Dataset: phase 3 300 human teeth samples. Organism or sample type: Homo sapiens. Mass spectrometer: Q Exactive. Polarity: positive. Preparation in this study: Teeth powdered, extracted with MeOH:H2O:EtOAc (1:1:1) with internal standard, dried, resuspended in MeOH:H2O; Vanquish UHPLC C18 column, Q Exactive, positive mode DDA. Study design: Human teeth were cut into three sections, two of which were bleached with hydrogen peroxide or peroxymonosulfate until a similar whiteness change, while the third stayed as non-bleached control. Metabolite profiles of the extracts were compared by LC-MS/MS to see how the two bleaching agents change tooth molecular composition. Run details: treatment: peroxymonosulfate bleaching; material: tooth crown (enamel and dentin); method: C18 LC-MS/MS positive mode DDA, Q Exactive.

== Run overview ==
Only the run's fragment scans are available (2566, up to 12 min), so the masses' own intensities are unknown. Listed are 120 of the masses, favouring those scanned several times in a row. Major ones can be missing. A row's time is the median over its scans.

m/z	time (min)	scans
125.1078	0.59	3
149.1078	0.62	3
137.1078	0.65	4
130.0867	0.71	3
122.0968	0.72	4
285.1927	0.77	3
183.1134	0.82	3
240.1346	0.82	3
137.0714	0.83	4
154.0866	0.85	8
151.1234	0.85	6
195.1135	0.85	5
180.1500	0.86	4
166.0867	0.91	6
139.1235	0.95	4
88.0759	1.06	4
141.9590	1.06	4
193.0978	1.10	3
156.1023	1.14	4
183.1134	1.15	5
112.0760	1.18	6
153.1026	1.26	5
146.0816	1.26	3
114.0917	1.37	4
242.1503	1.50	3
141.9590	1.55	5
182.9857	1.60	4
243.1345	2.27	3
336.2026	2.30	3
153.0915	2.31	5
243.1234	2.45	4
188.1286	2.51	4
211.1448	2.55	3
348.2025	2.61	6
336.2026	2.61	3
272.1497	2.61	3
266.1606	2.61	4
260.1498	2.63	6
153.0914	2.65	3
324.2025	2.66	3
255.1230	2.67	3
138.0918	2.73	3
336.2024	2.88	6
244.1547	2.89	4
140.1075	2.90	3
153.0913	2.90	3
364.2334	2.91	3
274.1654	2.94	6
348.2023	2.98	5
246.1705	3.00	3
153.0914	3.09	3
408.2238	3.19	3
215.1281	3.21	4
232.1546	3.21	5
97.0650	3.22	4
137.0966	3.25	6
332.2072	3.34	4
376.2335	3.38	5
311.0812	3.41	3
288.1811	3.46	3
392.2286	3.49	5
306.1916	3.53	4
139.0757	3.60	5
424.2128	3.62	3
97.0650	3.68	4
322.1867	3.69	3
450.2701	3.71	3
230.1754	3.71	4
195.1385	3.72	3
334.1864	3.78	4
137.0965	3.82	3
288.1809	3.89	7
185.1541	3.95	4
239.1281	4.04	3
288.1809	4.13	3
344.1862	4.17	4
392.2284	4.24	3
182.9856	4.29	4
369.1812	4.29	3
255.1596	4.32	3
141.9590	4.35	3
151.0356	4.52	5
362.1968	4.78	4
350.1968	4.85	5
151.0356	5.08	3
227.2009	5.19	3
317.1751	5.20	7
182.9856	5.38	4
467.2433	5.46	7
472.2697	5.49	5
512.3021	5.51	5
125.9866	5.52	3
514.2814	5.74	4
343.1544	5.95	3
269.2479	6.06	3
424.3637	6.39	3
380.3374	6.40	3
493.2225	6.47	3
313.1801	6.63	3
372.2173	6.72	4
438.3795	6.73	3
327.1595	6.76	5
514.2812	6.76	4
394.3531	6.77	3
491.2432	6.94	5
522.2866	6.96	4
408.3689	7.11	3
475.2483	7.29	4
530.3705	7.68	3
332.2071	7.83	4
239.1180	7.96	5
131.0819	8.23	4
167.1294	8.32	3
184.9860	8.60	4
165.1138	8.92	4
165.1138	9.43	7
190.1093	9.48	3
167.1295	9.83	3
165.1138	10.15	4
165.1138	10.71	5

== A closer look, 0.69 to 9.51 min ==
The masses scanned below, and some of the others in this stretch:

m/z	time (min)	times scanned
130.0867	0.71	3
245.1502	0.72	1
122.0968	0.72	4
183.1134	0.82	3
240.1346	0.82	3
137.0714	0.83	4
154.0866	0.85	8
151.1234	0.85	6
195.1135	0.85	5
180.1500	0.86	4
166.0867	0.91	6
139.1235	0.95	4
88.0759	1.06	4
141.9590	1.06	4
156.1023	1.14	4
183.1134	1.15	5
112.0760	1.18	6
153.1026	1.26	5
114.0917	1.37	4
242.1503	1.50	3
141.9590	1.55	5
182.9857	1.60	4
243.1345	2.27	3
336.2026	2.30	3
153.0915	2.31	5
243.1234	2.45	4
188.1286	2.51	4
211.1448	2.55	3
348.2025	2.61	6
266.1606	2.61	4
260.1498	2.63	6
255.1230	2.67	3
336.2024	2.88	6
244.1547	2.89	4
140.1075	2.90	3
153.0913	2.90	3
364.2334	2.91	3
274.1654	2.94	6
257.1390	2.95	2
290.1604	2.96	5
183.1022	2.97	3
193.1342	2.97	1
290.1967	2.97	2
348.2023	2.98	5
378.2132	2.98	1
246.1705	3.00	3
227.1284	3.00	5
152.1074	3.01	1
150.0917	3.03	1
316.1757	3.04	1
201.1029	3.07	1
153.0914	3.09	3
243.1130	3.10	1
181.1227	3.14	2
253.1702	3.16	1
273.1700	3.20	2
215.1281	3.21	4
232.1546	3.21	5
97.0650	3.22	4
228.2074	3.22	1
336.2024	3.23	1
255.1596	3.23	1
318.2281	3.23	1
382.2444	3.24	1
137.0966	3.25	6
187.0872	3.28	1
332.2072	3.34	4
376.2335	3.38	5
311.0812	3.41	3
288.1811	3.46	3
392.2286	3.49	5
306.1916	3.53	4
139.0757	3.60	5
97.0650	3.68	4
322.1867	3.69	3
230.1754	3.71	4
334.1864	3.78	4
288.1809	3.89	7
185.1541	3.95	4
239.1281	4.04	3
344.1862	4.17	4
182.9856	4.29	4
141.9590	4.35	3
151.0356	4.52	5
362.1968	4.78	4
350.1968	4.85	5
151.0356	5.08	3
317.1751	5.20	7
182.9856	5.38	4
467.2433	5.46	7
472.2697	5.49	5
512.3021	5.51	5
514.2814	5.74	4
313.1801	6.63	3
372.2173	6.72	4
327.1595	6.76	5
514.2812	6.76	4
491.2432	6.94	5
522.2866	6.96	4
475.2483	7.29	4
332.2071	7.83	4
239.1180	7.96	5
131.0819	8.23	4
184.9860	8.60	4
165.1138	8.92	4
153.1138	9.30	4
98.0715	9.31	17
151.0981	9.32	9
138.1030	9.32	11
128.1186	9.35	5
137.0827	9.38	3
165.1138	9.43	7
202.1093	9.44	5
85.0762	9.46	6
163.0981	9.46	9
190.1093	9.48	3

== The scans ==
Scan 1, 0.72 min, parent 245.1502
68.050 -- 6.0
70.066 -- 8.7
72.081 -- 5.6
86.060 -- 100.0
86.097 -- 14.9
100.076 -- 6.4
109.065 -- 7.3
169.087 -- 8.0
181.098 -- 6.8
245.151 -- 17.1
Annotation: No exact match. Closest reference: Pro-ile, CCC(C)C(NC(=O)C1CCCN1)C(=O)O ([M+H]+ 229.1547), shifted by +15.9949 (+O). Ion C11H21N2O4+, neutral C11H20N2O4. The scaffold is a hypothesis.
Peak formulas, by exact mass:
  245.151 precursor
  100.076 C5H10NO+ (C6H11NO3 lost)
  86.097 C5H12N+ (C6H9NO4 lost)
  86.060 C4H8NO+ (C7H13NO3 lost)
  72.081 C4H10N+ (C7H11NO4 lost)
  70.066 C4H8N+ (C7H13NO4 lost)

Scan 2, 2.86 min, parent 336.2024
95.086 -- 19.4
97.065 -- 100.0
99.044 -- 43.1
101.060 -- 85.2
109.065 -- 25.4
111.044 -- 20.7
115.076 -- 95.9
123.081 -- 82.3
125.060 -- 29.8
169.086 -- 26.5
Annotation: Likely formula C15H26O7 ([M+NH4]+, ion C15H30NO7+).
Peak formulas, by exact mass:
  169.086 C9H13O3+
  125.060 C7H9O2+
  115.076 C6H11O2+
  111.044 C6H7O2+
  109.065 C7H9O+
  101.060 C5H9O2+
  99.044 C5H7O2+
  97.065 C6H9O+
  95.086 C7H11+

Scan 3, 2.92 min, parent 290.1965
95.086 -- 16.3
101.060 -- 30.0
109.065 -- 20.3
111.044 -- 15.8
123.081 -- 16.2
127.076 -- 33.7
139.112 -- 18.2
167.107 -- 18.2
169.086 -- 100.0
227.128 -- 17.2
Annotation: Likely formula C14H24O5 ([M+NH4]+, ion C14H28NO5+).
Peak formulas, by exact mass:
  227.128 C12H19O4+
  139.112 C9H15O+ (C5H13NO4 lost)
  127.076 C7H11O2+ (C7H17NO3 lost)
  111.044 C6H7O2+
  109.065 C7H9O+
  101.060 C5H9O2+ (C9H19NO3 lost)
  95.086 C7H11+ (C7H17NO5 lost)

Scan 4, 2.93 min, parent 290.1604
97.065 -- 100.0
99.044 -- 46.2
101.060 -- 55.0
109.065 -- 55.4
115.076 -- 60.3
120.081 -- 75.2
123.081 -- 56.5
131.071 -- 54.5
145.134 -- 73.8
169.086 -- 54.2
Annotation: Best ion formula, uncertain: C13H24NO6+.
Peak formulas, by exact mass:
  169.086 C9H13O3+ (C4H11NO3 lost)
  131.071 C6H11O3+ (C7H13NO3 lost)
  115.076 C6H11O2+ (C7H13NO4 lost)
  109.065 C7H9O+ (C6H15NO5 lost)
  101.060 C5H9O2+ (C8H15NO4 lost)
  99.044 C5H7O2+ (C8H17NO4 lost)
  97.065 C6H9O+ (C7H15NO5 lost)

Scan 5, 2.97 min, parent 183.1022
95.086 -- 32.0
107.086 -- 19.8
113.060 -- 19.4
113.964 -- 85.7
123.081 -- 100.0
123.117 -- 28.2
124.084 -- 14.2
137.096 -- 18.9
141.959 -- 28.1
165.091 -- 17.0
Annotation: Likely formula C10H14O3 ([M+H]+, ion C10H15O3+).
Peak formulas, by exact mass:
  165.091 C10H13O2+ (H2O lost)
  137.096 C9H13O+ (CH2O2 lost)
  113.060 C6H9O2+ (C4H6O lost)
  107.086 C8H11+ (C2H4O3 lost)
  95.086 C7H11+ (C3H4O3 lost)

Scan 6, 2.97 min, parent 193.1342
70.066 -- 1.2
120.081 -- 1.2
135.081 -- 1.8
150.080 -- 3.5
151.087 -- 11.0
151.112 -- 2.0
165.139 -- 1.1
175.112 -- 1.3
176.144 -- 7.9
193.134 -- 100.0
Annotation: Best ion formula, uncertain: C11H17N2O+.
Peak formulas, by exact mass:
  193.134 precursor
  165.139 C10H17N2+ (CO lost)
  151.112 C10H15O+ (CH2N2 lost)
  151.087 C8H11N2O+ (C3H6 lost)
  150.080 C8H10N2O+•
  135.081 C9H11O+ (C2H6N2 lost)
  120.081 C8H10N+ (C3H7NO lost)
  70.066 C4H8N+ (C7H9NO lost)
Possible structures for C11H16N2O [M+H]+ (probability):
  Le-pyrrolopyrazine B, CC(C)Cc1ncc2n(c1=O)CCC2 0.13
  not listed 0.87

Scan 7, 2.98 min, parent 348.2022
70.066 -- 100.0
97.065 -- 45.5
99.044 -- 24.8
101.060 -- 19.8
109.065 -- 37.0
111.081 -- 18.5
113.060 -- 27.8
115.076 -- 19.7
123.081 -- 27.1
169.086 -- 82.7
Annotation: Best ion formula, uncertain: C16H30NO7+.
Peak formulas, by exact mass:
  169.086 C9H13O3+ (C7H17NO4 lost)
  115.076 C6H11O2+
  113.060 C6H9O2+
  111.081 C7H11O+
  109.065 C7H9O+
  101.060 C5H9O2+
  99.044 C5H7O2+
  97.065 C6H9O+

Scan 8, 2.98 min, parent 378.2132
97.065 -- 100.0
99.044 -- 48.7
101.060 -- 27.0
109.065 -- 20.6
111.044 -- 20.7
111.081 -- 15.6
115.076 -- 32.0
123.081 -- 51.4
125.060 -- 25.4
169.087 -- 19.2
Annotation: Likely formula C17H28O8 ([M+NH4]+, ion C17H32NO8+).
Peak formulas, by exact mass:
  169.087 C9H13O3+
  125.060 C7H9O2+
  115.076 C6H11O2+
  111.081 C7H11O+
  111.044 C6H7O2+
  109.065 C7H9O+
  101.060 C5H9O2+
  99.044 C5H7O2+
  97.065 C6H9O+

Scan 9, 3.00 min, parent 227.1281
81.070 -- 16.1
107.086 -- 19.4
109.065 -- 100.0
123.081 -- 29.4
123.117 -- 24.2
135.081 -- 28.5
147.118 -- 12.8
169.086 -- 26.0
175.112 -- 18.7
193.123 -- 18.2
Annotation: Likely formula C12H18O4 ([M+H]+, ion C12H19O4+).
Peak formulas, by exact mass:
  169.086 C9H13O3+ (C3H6O lost)
  147.118 C11H15+ (CH4O4 lost)
  135.081 C9H11O+ (C3H8O3 lost)
  123.117 C9H15+ (C3H4O4 lost)
  109.065 C7H9O+ (C5H10O3 lost)
  107.086 C8H11+ (C4H8O4 lost)
  81.070 C6H9+ (C6H10O4 lost)

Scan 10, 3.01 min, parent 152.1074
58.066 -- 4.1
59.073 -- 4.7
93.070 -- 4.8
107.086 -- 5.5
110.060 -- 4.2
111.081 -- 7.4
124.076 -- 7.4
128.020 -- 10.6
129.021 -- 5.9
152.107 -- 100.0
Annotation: Ion formula C9H14NO+; adduct and structure open.
Peak formulas, by exact mass:
  152.107 precursor
  124.076 C7H10NO+ (C2H4 lost)
  111.081 C7H11O+ (C2H3N lost)
  110.060 C6H8NO+ (C3H6 lost)
  107.086 C8H11+ (CH3NO lost)
  93.070 C7H9+ (C2H5NO lost)
  58.066 C3H8N+ (C6H6O lost)

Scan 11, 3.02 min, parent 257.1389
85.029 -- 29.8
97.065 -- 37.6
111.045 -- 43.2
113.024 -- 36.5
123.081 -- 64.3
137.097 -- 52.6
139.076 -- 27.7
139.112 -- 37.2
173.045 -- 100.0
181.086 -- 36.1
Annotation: Likely formula C13H20O5 ([M+H]+, ion C13H21O5+). This scan alone may not settle the call.
Peak formulas, by exact mass:
  181.086 C10H13O3+ (C3H8O2 lost)
  173.045 C7H9O5+ (C6H12 lost)
  139.112 C9H15O+ (C4H6O4 lost)
  139.076 C8H11O2+ (C5H10O3 lost)
  137.097 C9H13O+ (C4H8O4 lost)
  113.024 C5H5O3+ (C8H16O2 lost)
  111.045 C6H7O2+ (C7H14O3 lost)
  97.065 C6H9O+ (C7H12O4 lost)
  85.029 C4H5O2+ (C9H16O3 lost)

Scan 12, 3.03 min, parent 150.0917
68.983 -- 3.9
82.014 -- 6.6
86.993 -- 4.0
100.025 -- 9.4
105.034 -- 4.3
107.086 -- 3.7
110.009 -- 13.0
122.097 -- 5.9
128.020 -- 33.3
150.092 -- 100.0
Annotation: Ion formula C9H12NO+; adduct and structure open.

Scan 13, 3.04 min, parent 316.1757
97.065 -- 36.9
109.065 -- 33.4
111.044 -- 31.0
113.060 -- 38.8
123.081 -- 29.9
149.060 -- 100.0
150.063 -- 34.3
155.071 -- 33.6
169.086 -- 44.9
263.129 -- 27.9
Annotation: Likely formula C15H22O6 ([M+NH4]+, ion C15H26NO6+).
Peak formulas, by exact mass:
  263.129 C15H19O4+ (2 H2O + NH3 lost)
  169.086 C9H13O3+ (C6H13NO3 lost)
  155.071 C8H11O3+ (C7H15NO3 lost)
  149.060 C9H9O2+
  113.060 C6H9O2+
  111.044 C6H7O2+
  109.065 C7H9O+
  97.065 C6H9O+

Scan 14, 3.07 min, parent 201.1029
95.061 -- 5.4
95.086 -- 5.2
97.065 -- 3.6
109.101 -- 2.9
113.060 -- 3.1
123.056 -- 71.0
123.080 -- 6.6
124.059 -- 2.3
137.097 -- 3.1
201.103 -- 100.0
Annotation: Likely formula C12H12N2O ([M+H]+, ion C12H13N2O+).
Peak formulas, by exact mass:
  201.103 precursor
  123.056 C6H7N2O+ (C6H6 lost)
  97.065 C6H9O+ (C6H4N2 lost)
  95.061 C5H7N2+ (C7H6O lost)

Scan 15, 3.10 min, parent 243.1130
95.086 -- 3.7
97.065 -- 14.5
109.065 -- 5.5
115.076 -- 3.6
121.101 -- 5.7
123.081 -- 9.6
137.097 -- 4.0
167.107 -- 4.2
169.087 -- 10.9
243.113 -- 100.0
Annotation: Likely formula C14H14N2O2 ([M+H]+, ion C14H15N2O2+).
Peak formulas, by exact mass:
  243.113 precursor
  115.076 C6H11O2+ (C8H4N2 lost)
  109.065 C7H9O+ (C7H6N2O lost)
  97.065 C6H9O+ (C8H6N2O lost)
  95.086 C7H11+ (C7H4N2O2 lost)

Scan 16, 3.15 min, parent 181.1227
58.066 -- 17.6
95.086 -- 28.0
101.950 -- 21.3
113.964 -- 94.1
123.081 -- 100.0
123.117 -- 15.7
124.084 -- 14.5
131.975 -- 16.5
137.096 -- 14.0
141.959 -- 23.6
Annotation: Ion formula C11H17O2+; adduct and structure open. This scan alone may not settle the call. Some main peaks are unassigned, so the spectrum may be mixed.

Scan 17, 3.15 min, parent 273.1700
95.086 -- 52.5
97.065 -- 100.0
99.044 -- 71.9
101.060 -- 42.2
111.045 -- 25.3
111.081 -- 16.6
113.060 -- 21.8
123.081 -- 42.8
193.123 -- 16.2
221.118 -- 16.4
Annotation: Small ions: 113.060 C6H9O2+, 111.081 C7H11O+, 111.045 C6H7O2+, 101.060 C5H9O2+, 99.044 C5H7O2+, 97.065 C6H9O+, 95.086 C7H11+.

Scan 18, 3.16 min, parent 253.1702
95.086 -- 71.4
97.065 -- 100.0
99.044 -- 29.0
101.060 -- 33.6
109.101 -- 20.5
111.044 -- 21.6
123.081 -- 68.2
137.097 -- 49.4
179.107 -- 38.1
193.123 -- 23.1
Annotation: Small ions: 109.101 C8H13+, 95.086 C7H11+.

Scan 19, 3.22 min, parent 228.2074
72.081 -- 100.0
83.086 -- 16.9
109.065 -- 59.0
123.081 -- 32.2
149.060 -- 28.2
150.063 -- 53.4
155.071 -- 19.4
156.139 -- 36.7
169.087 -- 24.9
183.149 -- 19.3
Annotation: Best ion formula, uncertain: C12H26N3O+. This scan alone may not settle the call.
Peak formulas, by exact mass:
  183.149 C10H19N2O+ (C2H7N lost)
  156.139 C9H18NO+ (C3H8N2 lost)
  109.065 C7H9O+
  83.086 C6H11+ (C6H15N3O lost)
  72.081 C4H10N+ (C8H16N2O lost)

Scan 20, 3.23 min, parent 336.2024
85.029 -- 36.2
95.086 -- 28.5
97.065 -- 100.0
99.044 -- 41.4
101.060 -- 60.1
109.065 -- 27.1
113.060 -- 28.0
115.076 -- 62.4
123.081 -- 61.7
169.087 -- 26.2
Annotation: Likely formula C15H26O7 ([M+NH4]+, ion C15H30NO7+).
Peak formulas, by exact mass:
  169.087 C9H13O3+
  115.076 C6H11O2+
  113.060 C6H9O2+
  109.065 C7H9O+
  101.060 C5H9O2+
  99.044 C5H7O2+
  97.065 C6H9O+
  95.086 C7H11+
  85.029 C4H5O2+

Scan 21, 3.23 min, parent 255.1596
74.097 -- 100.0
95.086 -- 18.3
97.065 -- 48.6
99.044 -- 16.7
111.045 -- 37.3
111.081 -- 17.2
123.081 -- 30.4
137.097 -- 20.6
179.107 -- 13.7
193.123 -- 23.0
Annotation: Likely formula C14H22O4 ([M+H]+, ion C14H23O4+).
Peak formulas, by exact mass:
  193.123 C12H17O2+ (C2H6O2 lost)
  179.107 C11H15O2+ (C3H8O2 lost)
  137.097 C9H13O+ (C5H10O3 lost)
  111.081 C7H11O+ (C7H12O3 lost)
  111.045 C6H7O2+ (C8H16O2 lost)
  99.044 C5H7O2+ (C9H16O2 lost)
  97.065 C6H9O+ (C8H14O3 lost)
  95.086 C7H11+ (C7H12O4 lost)

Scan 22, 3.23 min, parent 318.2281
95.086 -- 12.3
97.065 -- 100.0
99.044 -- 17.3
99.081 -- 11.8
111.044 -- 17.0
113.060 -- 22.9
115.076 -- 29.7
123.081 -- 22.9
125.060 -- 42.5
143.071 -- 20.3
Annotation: Likely formula C16H28O5 ([M+NH4]+, ion C16H32NO5+).
Peak formulas, by exact mass:
  143.071 C7H11O3+ (C9H21NO2 lost)
  125.060 C7H9O2+
  115.076 C6H11O2+
  113.060 C6H9O2+
  111.044 C6H7O2+
  99.081 C6H11O+
  99.044 C5H7O2+
  97.065 C6H9O+
  95.086 C7H11+

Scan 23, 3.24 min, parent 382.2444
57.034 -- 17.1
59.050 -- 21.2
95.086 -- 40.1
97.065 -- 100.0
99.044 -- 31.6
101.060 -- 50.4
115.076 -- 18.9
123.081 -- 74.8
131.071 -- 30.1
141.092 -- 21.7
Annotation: Likely formula C17H32O8 ([M+NH4]+, ion C17H36NO8+).
Peak formulas, by exact mass:
  141.092 C8H13O2+
  131.071 C6H11O3+
  115.076 C6H11O2+
  101.060 C5H9O2+
  99.044 C5H7O2+
  97.065 C6H9O+
  95.086 C7H11+
  59.050 C3H7O+
  57.034 C3H5O+

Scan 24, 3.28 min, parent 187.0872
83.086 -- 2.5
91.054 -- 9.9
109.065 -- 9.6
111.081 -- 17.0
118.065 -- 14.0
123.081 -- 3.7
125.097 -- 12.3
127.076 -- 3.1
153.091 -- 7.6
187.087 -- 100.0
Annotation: Best ion formula, uncertain: C11H11N2O+.

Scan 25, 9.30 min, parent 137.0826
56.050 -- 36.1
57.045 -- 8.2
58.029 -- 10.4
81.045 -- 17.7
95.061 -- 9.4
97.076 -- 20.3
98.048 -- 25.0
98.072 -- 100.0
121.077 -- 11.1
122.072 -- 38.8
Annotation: Ion formula C6H9N4+; adduct and structure open.
Peak formulas, by exact mass:
  98.072 C4H8N3+ (C2HN lost)
  97.076 C5H9N2+ (CN2 lost)
  95.061 C5H7N2+ (CH2N2 lost)
  81.045 C4H5N2+ (C2H4N2 lost)
  57.045 C2H5N2+ (C4H4N2 lost)
  56.050 C3H6N+ (C3H3N3 lost)

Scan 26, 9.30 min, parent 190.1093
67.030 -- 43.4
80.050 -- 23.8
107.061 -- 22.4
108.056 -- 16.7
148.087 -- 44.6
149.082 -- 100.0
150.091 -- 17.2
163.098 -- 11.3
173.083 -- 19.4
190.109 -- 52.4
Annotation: Ion formula C9H12N5+; adduct and structure open.
Peak formulas, by exact mass:
  190.109 precursor
  173.083 C9H9N4+ (NH3 lost)
  163.098 C8H11N4+ (HCN lost)
  150.091 C7H10N4+•
  149.082 C7H9N4+ (C2H3N lost)
  148.087 C8H10N3+ (CH2N2 lost)
  108.056 C5H6N3+ (C4H6N2 lost)
  107.061 C6H7N2+ (C3H5N3 lost)
  80.050 C5H6N+ (C4H6N4 lost)
  67.030 C3H3N2+ (C6H9N3 lost)

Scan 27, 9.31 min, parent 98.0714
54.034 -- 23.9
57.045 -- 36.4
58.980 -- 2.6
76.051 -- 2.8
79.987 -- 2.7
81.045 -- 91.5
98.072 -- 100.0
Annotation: Ion formula C4H8N3+; adduct and structure open.
Peak formulas, by exact mass:
  98.072 precursor
  81.045 C4H5N2+ (NH3 lost)
  57.045 C2H5N2+ (C2H3N lost)
  54.034 C3H4N+ (CH4N2 lost)

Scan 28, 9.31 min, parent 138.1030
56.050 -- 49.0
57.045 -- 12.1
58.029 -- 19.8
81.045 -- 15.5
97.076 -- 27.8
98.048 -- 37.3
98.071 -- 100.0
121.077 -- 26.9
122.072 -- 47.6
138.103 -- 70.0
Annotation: Ion formula C7H12N3+; adduct and structure open.
Peak formulas, by exact mass:
  138.103 precursor
  122.072 C6H8N3+ (CH4 lost)
  121.077 C7H9N2+ (NH3 lost)
  98.071 C4H8N3+ (C3H4 lost)
  97.076 C5H9N2+ (C2H3N lost)
  81.045 C4H5N2+ (C3H7N lost)
  57.045 C2H5N2+ (C5H7N lost)
  56.050 C3H6N+ (C4H6N2 lost)

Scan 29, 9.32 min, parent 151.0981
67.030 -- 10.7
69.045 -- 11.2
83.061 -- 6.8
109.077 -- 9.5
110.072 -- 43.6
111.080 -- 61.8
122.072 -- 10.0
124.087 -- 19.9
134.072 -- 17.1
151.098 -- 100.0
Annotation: Ion formula C7H11N4+; adduct and structure open.
Peak formulas, by exact mass:
  151.098 precursor
  134.072 C7H8N3+ (NH3 lost)
  124.087 C6H10N3+ (HCN lost)
  122.072 C6H8N3+ (CH3N lost)
  110.072 C5H8N3+ (C2H3N lost)
  109.077 C6H9N2+ (CH2N2 lost)
  83.061 C4H7N2+ (C3H4N2 lost)
  69.045 C3H5N2+ (C4H6N2 lost)
  67.030 C3H3N2+ (C4H8N2 lost)

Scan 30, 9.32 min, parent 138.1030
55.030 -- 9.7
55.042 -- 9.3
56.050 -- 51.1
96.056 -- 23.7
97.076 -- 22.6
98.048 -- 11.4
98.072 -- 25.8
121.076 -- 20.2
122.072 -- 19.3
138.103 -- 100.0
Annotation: Ion formula C7H12N3+; adduct and structure open.
Peak formulas, by exact mass:
  138.103 precursor
  122.072 C6H8N3+ (CH4 lost)
  121.076 C7H9N2+ (NH3 lost)
  98.072 C4H8N3+ (C3H4 lost)
  97.076 C5H9N2+ (C2H3N lost)
  96.056 C4H6N3+ (C3H6 lost)
  56.050 C3H6N+ (C4H6N2 lost)
  55.030 C2H3N2+ (C5H9N lost)

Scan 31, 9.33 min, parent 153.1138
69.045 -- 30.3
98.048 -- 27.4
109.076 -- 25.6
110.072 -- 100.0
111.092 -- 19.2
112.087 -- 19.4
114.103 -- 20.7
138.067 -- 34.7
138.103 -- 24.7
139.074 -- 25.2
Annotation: Ion formula C7H13N4+; adduct and structure open.
Peak formulas, by exact mass:
  114.103 C5H12N3+ (C2HN lost)
  112.087 C5H10N3+ (C2H3N lost)
  111.092 C6H11N2+ (CH2N2 lost)
  110.072 C5H8N3+ (C2H5N lost)
  109.076 C6H9N2+ (CH4N2 lost)
  69.045 C3H5N2+ (C4H8N2 lost)

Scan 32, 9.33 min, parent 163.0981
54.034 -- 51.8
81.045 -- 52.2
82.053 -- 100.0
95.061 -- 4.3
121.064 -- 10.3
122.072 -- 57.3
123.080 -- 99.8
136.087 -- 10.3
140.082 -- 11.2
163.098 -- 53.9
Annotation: Ion formula C8H11N4+; adduct and structure open.
Peak formulas, by exact mass:
  163.098 precursor
  136.087 C7H10N3+ (HCN lost)
  122.072 C6H8N3+ (C2H3N lost)
  121.064 C6H7N3+•
  95.061 C5H7N2+ (C3H4N2 lost)
  81.045 C4H5N2+ (C4H6N2 lost)
  54.034 C3H4N+ (C5H7N3 lost)

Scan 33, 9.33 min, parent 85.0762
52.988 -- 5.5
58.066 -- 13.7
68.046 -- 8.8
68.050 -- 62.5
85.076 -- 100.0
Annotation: Likely formula C4H8N2 ([M+H]+, ion C4H9N2+).
Peak formulas, by exact mass:
  85.076 precursor
  68.050 C4H6N+ (NH3 lost)
  58.066 C3H8N+ (HCN lost)
Possible structures for C4H8N2 [M+H]+ (probability):
  Dimethylaminoacetonitrile, CN(C)CC#N 0.13
  3-methyl-2,3-dihydroazet-4-amine, CC1CN=C1N 0.04
  not listed 0.83

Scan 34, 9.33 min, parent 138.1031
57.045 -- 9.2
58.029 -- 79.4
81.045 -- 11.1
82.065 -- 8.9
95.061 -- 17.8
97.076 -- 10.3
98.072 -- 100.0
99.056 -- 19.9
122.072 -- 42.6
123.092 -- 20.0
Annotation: Ion formula C7H12N3+; adduct and structure open.
Peak formulas, by exact mass:
  122.072 C6H8N3+ (CH4 lost)
  98.072 C4H8N3+ (C3H4 lost)
  97.076 C5H9N2+ (C2H3N lost)
  95.061 C5H7N2+ (C2H5N lost)
  82.065 C5H8N+ (C2H4N2 lost)
  81.045 C4H5N2+ (C3H7N lost)
  57.045 C2H5N2+ (C5H7N lost)

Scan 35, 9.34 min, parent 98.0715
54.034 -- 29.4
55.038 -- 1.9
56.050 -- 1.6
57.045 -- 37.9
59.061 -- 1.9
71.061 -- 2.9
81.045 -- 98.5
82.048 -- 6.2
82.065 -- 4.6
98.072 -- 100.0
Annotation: Ion formula C4H8N3+; adduct and structure open.
Peak formulas, by exact mass:
  98.072 precursor
  81.045 C4H5N2+ (NH3 lost)
  57.045 C2H5N2+ (C2H3N lost)
  54.034 C3H4N+ (CH4N2 lost)

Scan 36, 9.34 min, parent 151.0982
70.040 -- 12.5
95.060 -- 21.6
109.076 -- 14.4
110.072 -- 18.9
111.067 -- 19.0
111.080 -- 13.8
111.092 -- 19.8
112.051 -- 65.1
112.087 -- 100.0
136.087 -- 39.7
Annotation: Ion formula C7H11N4+; adduct and structure open.
Peak formulas, by exact mass:
  112.087 C5H10N3+ (C2HN lost)
  111.092 C6H11N2+ (CN2 lost)
  111.067 C4H7N4+ (C3H4 lost)
  110.072 C5H8N3+ (C2H3N lost)
  109.076 C6H9N2+ (CH2N2 lost)
  95.060 C5H7N2+ (C2H4N2 lost)

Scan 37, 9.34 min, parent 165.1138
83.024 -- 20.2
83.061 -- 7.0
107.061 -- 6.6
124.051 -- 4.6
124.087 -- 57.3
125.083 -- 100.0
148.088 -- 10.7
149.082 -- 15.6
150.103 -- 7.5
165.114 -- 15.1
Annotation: Ion formula C8H13N4+; adduct and structure open.
Peak formulas, by exact mass:
  165.114 precursor
  149.082 C7H9N4+ (CH4 lost)
  148.088 C8H10N3+ (NH3 lost)
  125.083 C5H9N4+ (C3H4 lost)
  124.087 C6H10N3+ (C2H3N lost)
  107.061 C6H7N2+ (C2H6N2 lost)
  83.061 C4H7N2+ (C4H6N2 lost)

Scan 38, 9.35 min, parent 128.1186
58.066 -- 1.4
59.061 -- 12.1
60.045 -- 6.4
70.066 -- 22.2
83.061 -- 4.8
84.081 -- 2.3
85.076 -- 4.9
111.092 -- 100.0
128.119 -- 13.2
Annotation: Ion formula C6H14N3+; adduct and structure open.
Peak formulas, by exact mass:
  128.119 precursor
  111.092 C6H11N2+ (NH3 lost)
  85.076 C4H9N2+ (C2H5N lost)
  83.061 C4H7N2+ (C2H7N lost)
  70.066 C4H8N+ (C2H6N2 lost)
  59.061 C2H7N2+ (C4H7N lost)
Possible structures for C6H13N3 [M+H]+ (probability):
  (2-methyl-1,4,5,6-tetrahydropyrimidin-6-yl)methanamine, CC1=NCCC(CN)N1 0.12
  3-(3-aminopropylamino)propanenitrile, N#CCCNCCCN 0.06
  not listed 0.82

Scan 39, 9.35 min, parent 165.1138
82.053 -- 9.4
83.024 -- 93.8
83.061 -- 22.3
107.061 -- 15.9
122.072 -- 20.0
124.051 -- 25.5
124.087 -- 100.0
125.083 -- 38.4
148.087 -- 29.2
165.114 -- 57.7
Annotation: Ion formula C8H13N4+; adduct and structure open.
Peak formulas, by exact mass:
  165.114 precursor
  148.087 C8H10N3+ (NH3 lost)
  125.083 C5H9N4+ (C3H4 lost)
  124.087 C6H10N3+ (C2H3N lost)
  122.072 C6H8N3+ (C2H5N lost)
  107.061 C6H7N2+ (C2H6N2 lost)
  83.061 C4H7N2+ (C4H6N2 lost)

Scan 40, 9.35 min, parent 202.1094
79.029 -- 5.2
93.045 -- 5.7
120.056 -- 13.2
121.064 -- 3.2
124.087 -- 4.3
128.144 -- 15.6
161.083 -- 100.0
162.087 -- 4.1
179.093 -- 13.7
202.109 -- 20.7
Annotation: Ion formula C10H12N5+; adduct and structure open.
Peak formulas, by exact mass:
  202.109 precursor
  161.083 C8H9N4+ (C2H3N lost)
  124.087 C6H10N3+ (C4H2N2 lost)
  120.056 C6H6N3+ (C4H6N2 lost)
  93.045 C5H5N2+ (C5H7N3 lost)
  79.029 C4H3N2+ (C6H9N3 lost)

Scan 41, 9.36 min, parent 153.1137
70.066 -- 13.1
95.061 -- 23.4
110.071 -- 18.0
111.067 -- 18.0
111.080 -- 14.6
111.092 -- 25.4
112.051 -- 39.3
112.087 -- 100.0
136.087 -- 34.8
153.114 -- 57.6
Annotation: Ion formula C7H13N4+; adduct and structure open.
Peak formulas, by exact mass:
  153.114 precursor
  136.087 C7H10N3+ (NH3 lost)
  112.087 C5H10N3+ (C2H3N lost)
  111.092 C6H11N2+ (CH2N2 lost)
  111.067 C4H7N4+ (C3H6 lost)
  110.071 C5H8N3+ (C2H5N lost)
  95.061 C5H7N2+ (C2H6N2 lost)
  70.066 C4H8N+ (C3H5N3 lost)

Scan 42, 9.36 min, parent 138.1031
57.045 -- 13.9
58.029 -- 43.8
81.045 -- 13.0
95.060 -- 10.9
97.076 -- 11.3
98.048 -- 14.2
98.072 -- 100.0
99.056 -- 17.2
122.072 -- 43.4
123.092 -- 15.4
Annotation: Ion formula C7H12N3+; adduct and structure open.
Peak formulas, by exact mass:
  122.072 C6H8N3+ (CH4 lost)
  98.072 C4H8N3+ (C3H4 lost)
  97.076 C5H9N2+ (C2H3N lost)
  95.060 C5H7N2+ (C2H5N lost)
  81.045 C4H5N2+ (C3H7N lost)
  57.045 C2H5N2+ (C5H7N lost)

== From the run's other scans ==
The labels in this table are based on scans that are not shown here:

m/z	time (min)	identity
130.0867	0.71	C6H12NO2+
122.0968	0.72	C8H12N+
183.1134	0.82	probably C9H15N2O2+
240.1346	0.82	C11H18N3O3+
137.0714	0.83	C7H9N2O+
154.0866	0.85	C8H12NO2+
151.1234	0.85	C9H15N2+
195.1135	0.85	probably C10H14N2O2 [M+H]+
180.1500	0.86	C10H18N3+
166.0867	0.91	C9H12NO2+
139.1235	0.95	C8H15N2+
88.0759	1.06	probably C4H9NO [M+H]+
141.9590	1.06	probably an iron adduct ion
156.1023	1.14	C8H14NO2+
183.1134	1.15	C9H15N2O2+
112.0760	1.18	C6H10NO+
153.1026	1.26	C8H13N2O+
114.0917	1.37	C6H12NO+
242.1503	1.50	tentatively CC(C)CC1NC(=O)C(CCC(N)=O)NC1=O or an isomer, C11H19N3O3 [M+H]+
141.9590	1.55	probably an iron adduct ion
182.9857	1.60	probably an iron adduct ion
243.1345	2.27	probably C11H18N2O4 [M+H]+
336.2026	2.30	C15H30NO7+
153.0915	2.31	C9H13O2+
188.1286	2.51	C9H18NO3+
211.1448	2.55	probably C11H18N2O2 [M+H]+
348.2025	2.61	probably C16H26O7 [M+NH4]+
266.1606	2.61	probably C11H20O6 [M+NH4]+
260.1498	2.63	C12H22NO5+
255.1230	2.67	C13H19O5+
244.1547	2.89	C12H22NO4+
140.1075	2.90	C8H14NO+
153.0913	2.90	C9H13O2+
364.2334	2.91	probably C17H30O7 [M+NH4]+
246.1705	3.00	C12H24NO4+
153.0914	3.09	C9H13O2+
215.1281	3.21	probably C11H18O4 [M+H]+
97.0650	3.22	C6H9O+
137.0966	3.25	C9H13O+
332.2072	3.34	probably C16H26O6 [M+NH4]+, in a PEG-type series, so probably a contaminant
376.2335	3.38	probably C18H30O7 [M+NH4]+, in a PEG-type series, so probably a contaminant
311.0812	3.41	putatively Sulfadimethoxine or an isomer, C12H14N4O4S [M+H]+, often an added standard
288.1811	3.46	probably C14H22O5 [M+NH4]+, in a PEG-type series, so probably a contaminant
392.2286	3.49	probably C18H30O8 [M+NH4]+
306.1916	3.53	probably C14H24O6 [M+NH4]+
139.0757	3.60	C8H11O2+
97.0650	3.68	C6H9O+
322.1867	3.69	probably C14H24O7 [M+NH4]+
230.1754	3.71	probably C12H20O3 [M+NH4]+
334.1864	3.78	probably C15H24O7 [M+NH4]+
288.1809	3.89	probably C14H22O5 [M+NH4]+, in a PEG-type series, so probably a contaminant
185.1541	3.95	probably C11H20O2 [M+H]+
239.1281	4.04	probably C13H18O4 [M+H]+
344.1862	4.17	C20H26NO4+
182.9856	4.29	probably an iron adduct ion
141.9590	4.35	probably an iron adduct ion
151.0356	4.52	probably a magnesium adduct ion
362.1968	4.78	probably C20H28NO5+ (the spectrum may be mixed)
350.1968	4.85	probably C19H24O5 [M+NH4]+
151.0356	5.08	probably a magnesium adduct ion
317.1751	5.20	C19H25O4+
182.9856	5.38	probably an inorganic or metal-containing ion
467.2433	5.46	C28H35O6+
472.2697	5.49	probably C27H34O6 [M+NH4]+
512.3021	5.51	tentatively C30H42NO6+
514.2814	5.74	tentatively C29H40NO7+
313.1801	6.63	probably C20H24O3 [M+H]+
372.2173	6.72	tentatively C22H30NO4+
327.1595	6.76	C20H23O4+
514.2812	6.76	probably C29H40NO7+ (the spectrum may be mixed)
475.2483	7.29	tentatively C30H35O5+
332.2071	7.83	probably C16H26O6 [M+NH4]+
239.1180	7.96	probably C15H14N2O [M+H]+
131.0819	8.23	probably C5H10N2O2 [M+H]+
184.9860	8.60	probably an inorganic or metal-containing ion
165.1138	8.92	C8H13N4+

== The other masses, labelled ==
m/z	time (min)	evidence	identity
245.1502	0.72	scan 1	probably C11H20N2O4 [M+H]+
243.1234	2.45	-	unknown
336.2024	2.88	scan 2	probably C15H26O7 [M+NH4]+
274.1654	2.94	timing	probably [M+NH4]+ of the molecule that gives 257.1390 (C13H20O5)
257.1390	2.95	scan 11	probably C13H20O5 [M+H]+
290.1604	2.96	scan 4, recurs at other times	tentatively C13H24NO6+ (perhaps background, or a peak's tail)
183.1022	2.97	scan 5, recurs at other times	probably C10H14O3 [M+H]+ (perhaps background, or a peak's tail)
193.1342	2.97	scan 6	tentatively C11H17N2O+
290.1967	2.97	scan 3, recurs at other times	probably C14H24O5 [M+NH4]+ (perhaps background, or a peak's tail)
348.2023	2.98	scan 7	tentatively C16H30NO7+
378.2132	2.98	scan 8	probably C17H28O8 [M+NH4]+
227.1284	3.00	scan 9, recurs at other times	probably C12H18O4 [M+H]+ (perhaps background, or a peak's tail)
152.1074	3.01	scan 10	C9H14NO+
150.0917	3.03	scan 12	probably C9H12NO+
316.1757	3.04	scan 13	probably C15H22O6 [M+NH4]+
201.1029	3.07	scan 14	probably C12H12N2O [M+H]+
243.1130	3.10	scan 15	probably C14H14N2O2 [M+H]+
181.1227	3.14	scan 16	probably C11H17O2+ (the spectrum may be mixed)
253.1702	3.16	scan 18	unknown
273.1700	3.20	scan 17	unknown
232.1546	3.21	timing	probably [M+NH4]+ of the molecule that gives 215.1281 (C11H18O4)
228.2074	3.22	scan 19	tentatively C12H26N3O+
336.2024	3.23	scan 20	probably C15H26O7 [M+NH4]+
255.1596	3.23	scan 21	probably C14H22O4 [M+H]+
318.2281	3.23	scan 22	probably C16H28O5 [M+NH4]+
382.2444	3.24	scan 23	probably C17H32O8 [M+NH4]+
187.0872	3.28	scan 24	tentatively C11H11N2O+
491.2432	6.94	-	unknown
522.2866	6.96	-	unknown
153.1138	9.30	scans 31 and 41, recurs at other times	C7H13N4+ (perhaps background, or a peak's tail)
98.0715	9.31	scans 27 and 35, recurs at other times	C4H8N3+ (perhaps background, or a peak's tail)
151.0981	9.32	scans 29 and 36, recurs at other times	C7H11N4+ (perhaps background, or a peak's tail)
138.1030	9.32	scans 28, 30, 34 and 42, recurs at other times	C7H12N3+ (perhaps background, or a peak's tail)
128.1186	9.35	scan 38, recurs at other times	C6H14N3+ (perhaps background, or a peak's tail)
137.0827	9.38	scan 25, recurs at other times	C6H9N4+ (perhaps background, or a peak's tail)
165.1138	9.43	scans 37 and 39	C8H13N4+
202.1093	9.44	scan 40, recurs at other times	C10H12N5+ (perhaps background, or a peak's tail)
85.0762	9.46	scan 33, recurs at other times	probably C4H8N2 [M+H]+ (perhaps background, or a peak's tail)
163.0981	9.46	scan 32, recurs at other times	C8H11N4+ (perhaps background, or a peak's tail)
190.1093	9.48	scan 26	C9H12N5+

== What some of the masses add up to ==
- At 2.95 min, 2 masses probably come from one molecule, C13H20O5: 257.1390 [M+H]+ and 274.1654 [M+NH4]+.
- At 3.21 min, 2 masses probably come from one molecule, C11H18O4: 215.1281 [M+H]+ and 232.1546 [M+NH4]+.